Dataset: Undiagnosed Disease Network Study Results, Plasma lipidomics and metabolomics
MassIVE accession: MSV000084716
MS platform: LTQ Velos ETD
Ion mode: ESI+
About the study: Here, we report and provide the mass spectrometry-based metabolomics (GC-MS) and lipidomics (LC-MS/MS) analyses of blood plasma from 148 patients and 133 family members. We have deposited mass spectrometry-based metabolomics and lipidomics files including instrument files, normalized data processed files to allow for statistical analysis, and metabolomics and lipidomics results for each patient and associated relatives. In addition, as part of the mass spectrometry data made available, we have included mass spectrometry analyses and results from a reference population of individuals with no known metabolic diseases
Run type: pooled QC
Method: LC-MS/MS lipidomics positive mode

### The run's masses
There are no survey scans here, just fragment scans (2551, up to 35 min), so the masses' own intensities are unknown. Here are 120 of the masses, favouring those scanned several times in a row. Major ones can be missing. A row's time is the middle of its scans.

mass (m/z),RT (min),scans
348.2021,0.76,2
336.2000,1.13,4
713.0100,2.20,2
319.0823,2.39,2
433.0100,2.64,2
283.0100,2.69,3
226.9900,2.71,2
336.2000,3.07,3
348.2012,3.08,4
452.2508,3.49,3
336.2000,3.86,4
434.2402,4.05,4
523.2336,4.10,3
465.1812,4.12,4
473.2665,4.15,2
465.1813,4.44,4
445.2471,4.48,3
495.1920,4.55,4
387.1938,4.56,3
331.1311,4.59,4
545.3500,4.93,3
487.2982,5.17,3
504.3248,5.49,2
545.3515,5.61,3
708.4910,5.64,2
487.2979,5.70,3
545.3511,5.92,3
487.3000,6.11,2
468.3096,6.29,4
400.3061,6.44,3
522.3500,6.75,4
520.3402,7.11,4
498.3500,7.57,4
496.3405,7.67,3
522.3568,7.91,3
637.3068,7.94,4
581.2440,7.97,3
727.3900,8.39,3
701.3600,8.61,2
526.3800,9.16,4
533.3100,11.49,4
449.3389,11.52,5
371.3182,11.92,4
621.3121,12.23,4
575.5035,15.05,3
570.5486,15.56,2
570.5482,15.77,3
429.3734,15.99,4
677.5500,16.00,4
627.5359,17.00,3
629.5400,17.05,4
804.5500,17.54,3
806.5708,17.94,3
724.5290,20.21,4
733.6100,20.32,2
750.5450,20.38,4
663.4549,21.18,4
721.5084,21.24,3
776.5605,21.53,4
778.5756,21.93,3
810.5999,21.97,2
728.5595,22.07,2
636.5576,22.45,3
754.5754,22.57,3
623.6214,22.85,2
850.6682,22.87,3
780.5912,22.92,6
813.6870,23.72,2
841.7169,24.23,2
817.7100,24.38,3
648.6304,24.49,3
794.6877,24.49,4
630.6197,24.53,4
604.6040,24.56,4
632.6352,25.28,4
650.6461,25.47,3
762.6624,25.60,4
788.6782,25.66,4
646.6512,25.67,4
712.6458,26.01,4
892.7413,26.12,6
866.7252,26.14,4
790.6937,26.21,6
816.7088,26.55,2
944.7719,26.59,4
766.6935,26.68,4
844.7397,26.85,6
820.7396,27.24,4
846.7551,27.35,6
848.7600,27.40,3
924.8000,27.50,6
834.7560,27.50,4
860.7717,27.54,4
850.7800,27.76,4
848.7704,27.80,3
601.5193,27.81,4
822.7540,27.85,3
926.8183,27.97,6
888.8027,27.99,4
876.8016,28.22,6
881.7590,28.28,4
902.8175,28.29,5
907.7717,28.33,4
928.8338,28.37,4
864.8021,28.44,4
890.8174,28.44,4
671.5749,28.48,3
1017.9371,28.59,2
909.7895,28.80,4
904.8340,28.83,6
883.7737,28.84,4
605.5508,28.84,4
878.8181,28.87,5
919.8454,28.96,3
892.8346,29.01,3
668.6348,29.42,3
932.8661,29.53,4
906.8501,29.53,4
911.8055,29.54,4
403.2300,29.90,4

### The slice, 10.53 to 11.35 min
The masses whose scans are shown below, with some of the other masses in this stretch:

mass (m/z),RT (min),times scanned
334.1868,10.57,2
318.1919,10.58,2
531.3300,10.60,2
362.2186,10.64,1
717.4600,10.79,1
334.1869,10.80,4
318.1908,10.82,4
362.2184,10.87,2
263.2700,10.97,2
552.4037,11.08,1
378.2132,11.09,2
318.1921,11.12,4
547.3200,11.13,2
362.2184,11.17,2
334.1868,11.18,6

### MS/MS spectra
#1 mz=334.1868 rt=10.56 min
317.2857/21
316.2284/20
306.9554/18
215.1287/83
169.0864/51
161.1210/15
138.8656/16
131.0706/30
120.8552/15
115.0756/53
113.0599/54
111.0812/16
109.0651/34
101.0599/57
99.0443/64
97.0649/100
Ion formula probably C15H28NO7+. This spectrum alone may not be enough to confirm it. Estimated probability 0.81.
Assigned peaks: 97.0649 C6H9O+; 99.0443 C5H7O2+; 101.0599 C5H9O2+; 109.0651 C7H9O+; 111.0812 C7H11O+; 113.0599 C6H9O2+; 115.0756 C6H11O2+; 131.0706 C6H11O3+; 161.1210 C11H15N+•; 169.0864 C9H13O3+; 215.1287 C11H19O4+

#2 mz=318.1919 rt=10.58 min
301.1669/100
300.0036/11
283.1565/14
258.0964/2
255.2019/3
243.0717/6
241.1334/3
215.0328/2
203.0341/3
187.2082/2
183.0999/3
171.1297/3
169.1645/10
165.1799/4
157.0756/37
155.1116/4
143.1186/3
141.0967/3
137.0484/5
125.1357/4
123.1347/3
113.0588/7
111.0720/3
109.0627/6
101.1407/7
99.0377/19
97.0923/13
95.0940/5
Ion formula probably C15H28NO6+. A better scan would help confirm this.

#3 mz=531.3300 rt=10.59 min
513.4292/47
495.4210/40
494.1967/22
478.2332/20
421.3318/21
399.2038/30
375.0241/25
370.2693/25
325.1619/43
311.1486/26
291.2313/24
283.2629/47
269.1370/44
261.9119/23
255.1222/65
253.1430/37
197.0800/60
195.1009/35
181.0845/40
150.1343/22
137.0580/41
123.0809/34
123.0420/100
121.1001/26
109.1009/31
By mass alone: 123.0809 C8H11O+, 109.1009 C8H13+. No formula scored well. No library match.

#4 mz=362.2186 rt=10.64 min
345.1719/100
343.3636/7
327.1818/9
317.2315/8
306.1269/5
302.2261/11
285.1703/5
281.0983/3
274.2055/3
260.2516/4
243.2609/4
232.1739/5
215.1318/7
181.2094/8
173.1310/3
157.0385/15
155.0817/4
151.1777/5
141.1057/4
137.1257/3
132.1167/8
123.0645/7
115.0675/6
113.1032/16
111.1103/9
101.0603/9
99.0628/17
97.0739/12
Ion formula probably C17H32NO7+. A better scan would help confirm this.

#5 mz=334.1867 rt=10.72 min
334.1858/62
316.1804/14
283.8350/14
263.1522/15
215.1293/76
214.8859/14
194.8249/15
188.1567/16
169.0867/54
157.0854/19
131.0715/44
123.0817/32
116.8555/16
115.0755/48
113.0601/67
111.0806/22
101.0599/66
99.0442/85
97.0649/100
Ion formula probably C15H28NO7+. This spectrum alone may not be enough to confirm it. Estimated probability 0.80.
Assigned peaks: 97.0649 C6H9O+; 99.0442 C5H7O2+; 101.0599 C5H9O2+; 111.0806 C7H11O+; 113.0601 C6H9O2+; 115.0755 C6H11O2+; 123.0817 C8H11O+; 131.0715 C6H11O3+; 157.0854 C8H13O3+; 169.0867 C9H13O3+; 188.1567 C14H20+•; 215.1293 C11H19O4+; 263.1522 C15H21NO3+•; 334.1858 C15H28NO7+ precursor

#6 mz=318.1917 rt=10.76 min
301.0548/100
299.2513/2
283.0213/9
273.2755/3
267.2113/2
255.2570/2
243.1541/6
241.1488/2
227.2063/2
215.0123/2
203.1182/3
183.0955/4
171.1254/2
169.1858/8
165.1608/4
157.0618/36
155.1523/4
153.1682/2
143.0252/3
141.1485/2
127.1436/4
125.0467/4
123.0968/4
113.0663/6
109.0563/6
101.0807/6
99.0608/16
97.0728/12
Composition C15H28NO6+; not identified further. A better scan would help confirm this. Much of the strong signal is not assigned to this ion.

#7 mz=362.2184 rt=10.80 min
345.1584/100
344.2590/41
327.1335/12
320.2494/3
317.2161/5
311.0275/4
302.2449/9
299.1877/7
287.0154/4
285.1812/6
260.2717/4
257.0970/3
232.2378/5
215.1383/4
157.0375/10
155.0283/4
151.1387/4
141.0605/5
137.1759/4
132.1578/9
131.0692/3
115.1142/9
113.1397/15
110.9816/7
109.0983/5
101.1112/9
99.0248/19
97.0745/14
Ion formula probably C17H32NO7+. A better scan would help confirm this.

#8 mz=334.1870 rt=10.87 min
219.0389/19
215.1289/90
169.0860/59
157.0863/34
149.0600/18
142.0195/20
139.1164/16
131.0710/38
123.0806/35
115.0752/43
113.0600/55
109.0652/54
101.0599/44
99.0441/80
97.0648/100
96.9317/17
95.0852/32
Ion formula probably C15H28NO7+. This spectrum alone may not be enough to confirm it. Estimated probability 0.79.
Assigned peaks: 95.0852 C7H11+; 97.0648 C6H9O+; 99.0441 C5H7O2+; 101.0599 C5H9O2+; 109.0652 C7H9O+; 113.0600 C6H9O2+; 115.0752 C6H11O2+; 123.0806 C8H11O+; 131.0710 C6H11O3+; 149.0600 C9H9O2+; 157.0863 C8H13O3+; 169.0860 C9H13O3+; 215.1289 C11H19O4+

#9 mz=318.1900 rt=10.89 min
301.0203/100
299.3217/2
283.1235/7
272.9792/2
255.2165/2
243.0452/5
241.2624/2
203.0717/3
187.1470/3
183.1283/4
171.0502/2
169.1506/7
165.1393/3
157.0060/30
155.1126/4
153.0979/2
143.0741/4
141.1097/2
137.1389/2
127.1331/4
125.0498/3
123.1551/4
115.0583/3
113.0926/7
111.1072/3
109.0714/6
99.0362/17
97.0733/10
Composition C15H28NO6+; not identified further. A better scan would help confirm this. Much of the strong signal is not assigned to this ion.

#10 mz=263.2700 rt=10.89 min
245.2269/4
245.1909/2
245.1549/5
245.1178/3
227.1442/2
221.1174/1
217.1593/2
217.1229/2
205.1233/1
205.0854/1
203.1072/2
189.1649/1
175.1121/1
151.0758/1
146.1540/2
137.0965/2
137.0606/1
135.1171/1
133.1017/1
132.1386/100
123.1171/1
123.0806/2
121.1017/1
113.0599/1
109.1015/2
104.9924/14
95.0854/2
Ion formula probably C14H35N2O2+. Estimated probability 0.74.
Assigned peaks: 132.1386 C7H18NO+

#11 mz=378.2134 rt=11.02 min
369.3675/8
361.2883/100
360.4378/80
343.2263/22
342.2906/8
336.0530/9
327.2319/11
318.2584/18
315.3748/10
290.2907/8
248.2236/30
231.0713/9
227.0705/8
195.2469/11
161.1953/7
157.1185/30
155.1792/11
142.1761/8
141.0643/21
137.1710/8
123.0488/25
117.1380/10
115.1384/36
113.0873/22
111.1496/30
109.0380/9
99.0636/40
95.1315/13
By mass alone: 155.1792 C11H23+. No formula scored well. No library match.

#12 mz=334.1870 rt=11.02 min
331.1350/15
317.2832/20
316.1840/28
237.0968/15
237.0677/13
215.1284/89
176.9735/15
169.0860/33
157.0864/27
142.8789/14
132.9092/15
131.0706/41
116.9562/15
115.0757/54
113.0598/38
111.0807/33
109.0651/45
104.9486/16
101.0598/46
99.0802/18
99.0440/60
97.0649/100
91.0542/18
Ion formula probably C15H28NO7+. This spectrum alone may not be enough to confirm it. Estimated probability 0.79.
Assigned peaks: 91.0542 C7H7+; 97.0649 C6H9O+; 99.0440 C5H7O2+; 99.0802 C6H11O+; 101.0598 C5H9O2+; 109.0651 C7H9O+; 111.0807 C7H11O+; 113.0598 C6H9O2+; 115.0757 C6H11O2+; 131.0706 C6H11O3+; 157.0864 C8H13O3+; 169.0860 C9H13O3+; 215.1284 C11H19O4+; 237.0968 C9H17O7+ (loss of C6H11N)

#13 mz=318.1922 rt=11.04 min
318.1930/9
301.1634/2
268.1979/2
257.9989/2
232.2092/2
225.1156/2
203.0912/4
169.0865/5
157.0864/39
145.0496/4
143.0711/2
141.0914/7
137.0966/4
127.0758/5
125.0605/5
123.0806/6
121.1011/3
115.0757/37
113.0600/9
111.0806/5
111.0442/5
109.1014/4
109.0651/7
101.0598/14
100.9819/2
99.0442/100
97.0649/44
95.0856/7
Likely formula C15H24O6 ([M+NH4]+, ion C15H28NO6+). Estimated probability 0.88.
Ranked candidates for C15H24O6 [M+NH4]+: CC=COC1C(C2COC(C)(C)O2)OC2OC(C)(C)OC21, p=11%; something else, p=89%
Assigned peaks: 95.0856 C7H11+; 97.0649 C6H9O+; 99.0442 C5H7O2+; 101.0598 C5H9O2+; 109.0651 C7H9O+; 111.0442 C6H7O2+; 111.0806 C7H11O+; 113.0600 C6H9O2+; 115.0757 C6H11O2+; 123.0806 C8H11O+; 125.0605 C7H9O2+; 127.0758 C7H11O2+; 137.0966 C9H13O+; 141.0914 C8H13O2+; 145.0496 C6H9O4+; 157.0864 C8H13O3+; 169.0865 C9H13O3+; 203.0912 C9H15O5+; 318.1930 C15H28NO6+ precursor

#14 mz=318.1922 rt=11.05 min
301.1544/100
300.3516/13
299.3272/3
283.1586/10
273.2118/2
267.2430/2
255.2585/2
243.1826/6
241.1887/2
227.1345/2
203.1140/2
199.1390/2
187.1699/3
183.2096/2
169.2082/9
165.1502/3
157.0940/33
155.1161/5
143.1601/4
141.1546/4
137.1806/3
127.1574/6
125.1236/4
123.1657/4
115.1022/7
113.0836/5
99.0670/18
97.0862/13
Composition C15H28NO6+; not identified further. A better scan would help confirm this.

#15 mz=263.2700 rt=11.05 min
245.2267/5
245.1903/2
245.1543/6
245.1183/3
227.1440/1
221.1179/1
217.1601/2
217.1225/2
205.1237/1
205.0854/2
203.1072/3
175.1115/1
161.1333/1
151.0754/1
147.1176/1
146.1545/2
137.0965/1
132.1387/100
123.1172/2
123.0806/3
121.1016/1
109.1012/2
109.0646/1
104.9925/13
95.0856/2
Ion formula probably C14H35N2O2+. Estimated probability 0.74.
Assigned peaks: 132.1387 C7H18NO+

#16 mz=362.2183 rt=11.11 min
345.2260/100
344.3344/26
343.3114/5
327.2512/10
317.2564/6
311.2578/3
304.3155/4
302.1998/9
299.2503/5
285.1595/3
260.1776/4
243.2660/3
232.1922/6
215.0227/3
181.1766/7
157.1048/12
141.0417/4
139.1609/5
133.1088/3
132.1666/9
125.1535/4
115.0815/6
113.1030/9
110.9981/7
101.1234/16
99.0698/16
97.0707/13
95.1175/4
Ion formula probably C17H32NO7+. A better scan would help confirm this.

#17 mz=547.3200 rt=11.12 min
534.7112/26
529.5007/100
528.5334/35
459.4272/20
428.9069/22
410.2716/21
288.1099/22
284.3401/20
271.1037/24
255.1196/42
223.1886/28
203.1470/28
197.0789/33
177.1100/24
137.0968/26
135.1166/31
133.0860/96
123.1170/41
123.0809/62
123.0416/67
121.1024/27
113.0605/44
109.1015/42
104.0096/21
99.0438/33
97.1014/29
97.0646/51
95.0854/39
By mass alone: 137.0968 C9H13O+, 135.1166 C10H15+, 123.1170 C9H15+, 123.0809 C8H11O+, 113.0605 C6H9O2+, 109.1015 C8H13+, 97.1014 C7H13+, 95.0854 C7H11+. No formula scored well. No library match.

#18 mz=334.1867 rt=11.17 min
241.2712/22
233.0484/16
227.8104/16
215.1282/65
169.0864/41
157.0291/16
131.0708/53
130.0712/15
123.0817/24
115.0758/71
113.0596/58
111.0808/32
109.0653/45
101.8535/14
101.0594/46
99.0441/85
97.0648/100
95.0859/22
Ion formula probably C15H28NO7+. This spectrum alone may not be enough to confirm it. Estimated probability 0.81.
Assigned peaks: 95.0859 C7H11+; 97.0648 C6H9O+; 99.0441 C5H7O2+; 101.0594 C5H9O2+; 109.0653 C7H9O+; 111.0808 C7H11O+; 113.0596 C6H9O2+; 115.0758 C6H11O2+; 123.0817 C8H11O+; 131.0708 C6H11O3+; 169.0864 C9H13O3+; 215.1282 C11H19O4+

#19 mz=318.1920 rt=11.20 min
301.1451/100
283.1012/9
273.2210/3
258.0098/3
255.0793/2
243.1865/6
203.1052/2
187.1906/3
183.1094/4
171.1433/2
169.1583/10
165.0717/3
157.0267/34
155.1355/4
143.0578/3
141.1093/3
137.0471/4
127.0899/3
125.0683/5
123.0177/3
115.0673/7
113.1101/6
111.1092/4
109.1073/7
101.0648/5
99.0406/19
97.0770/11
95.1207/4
Composition C15H28NO6+; not identified further. A better scan would help confirm this. Much of the strong signal is not assigned to this ion.

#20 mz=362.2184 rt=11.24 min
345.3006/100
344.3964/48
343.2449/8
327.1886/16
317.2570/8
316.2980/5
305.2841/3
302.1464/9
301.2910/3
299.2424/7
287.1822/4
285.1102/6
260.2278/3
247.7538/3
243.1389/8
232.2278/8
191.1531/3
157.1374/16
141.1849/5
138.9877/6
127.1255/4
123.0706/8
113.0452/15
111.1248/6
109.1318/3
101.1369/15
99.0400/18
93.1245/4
Composition C17H32NO7+; not identified further. A better scan would help confirm this.

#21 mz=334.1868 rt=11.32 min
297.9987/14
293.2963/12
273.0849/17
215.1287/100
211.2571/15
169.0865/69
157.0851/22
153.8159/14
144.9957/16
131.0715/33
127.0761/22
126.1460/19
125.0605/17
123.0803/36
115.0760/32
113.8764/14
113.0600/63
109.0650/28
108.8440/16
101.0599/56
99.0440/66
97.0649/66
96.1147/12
Ion formula probably C15H28NO7+. This spectrum alone may not be enough to confirm it. Estimated probability 0.80.
Assigned peaks: 97.0649 C6H9O+; 99.0440 C5H7O2+; 101.0599 C5H9O2+; 109.0650 C7H9O+; 113.0600 C6H9O2+; 115.0760 C6H11O2+; 123.0803 C8H11O+; 125.0605 C7H9O2+; 127.0761 C7H11O2+; 131.0715 C6H11O3+; 169.0865 C9H13O3+; 215.1287 C11H19O4+

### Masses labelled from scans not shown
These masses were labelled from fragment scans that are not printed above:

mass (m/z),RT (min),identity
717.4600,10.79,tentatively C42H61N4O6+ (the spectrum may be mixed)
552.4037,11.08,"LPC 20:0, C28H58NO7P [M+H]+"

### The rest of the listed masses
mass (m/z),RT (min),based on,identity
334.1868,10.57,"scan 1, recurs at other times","tentatively C15H28NO7+ (perhaps background, or a peak's tail)"
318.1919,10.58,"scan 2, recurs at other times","tentatively C15H28NO6+ (perhaps background, or a peak's tail)"
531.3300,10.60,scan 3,unknown
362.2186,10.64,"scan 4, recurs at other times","tentatively C17H32NO7+ (perhaps background, or a peak's tail)"
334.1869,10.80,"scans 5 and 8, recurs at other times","tentatively C15H28NO7+ (perhaps background, or a peak's tail)"
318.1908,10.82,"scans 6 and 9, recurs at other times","probably C15H28NO6+ (the spectrum may be mixed) (perhaps background, or a peak's tail)"
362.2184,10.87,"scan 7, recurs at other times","tentatively C17H32NO7+ (perhaps background, or a peak's tail)"
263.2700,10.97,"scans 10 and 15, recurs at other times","tentatively C14H35N2O2+ (perhaps background, or a peak's tail)"
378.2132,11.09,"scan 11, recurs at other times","unknown (perhaps background, or a peak's tail)"
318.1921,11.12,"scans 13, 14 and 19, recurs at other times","probably C15H24O6 [M+NH4]+ (perhaps background, or a peak's tail)"
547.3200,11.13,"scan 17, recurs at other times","unknown (perhaps background, or a peak's tail)"
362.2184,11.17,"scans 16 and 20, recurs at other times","tentatively C17H32NO7+ (perhaps background, or a peak's tail)"
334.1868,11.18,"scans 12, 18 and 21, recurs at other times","tentatively C15H28NO7+ (perhaps background, or a peak's tail)"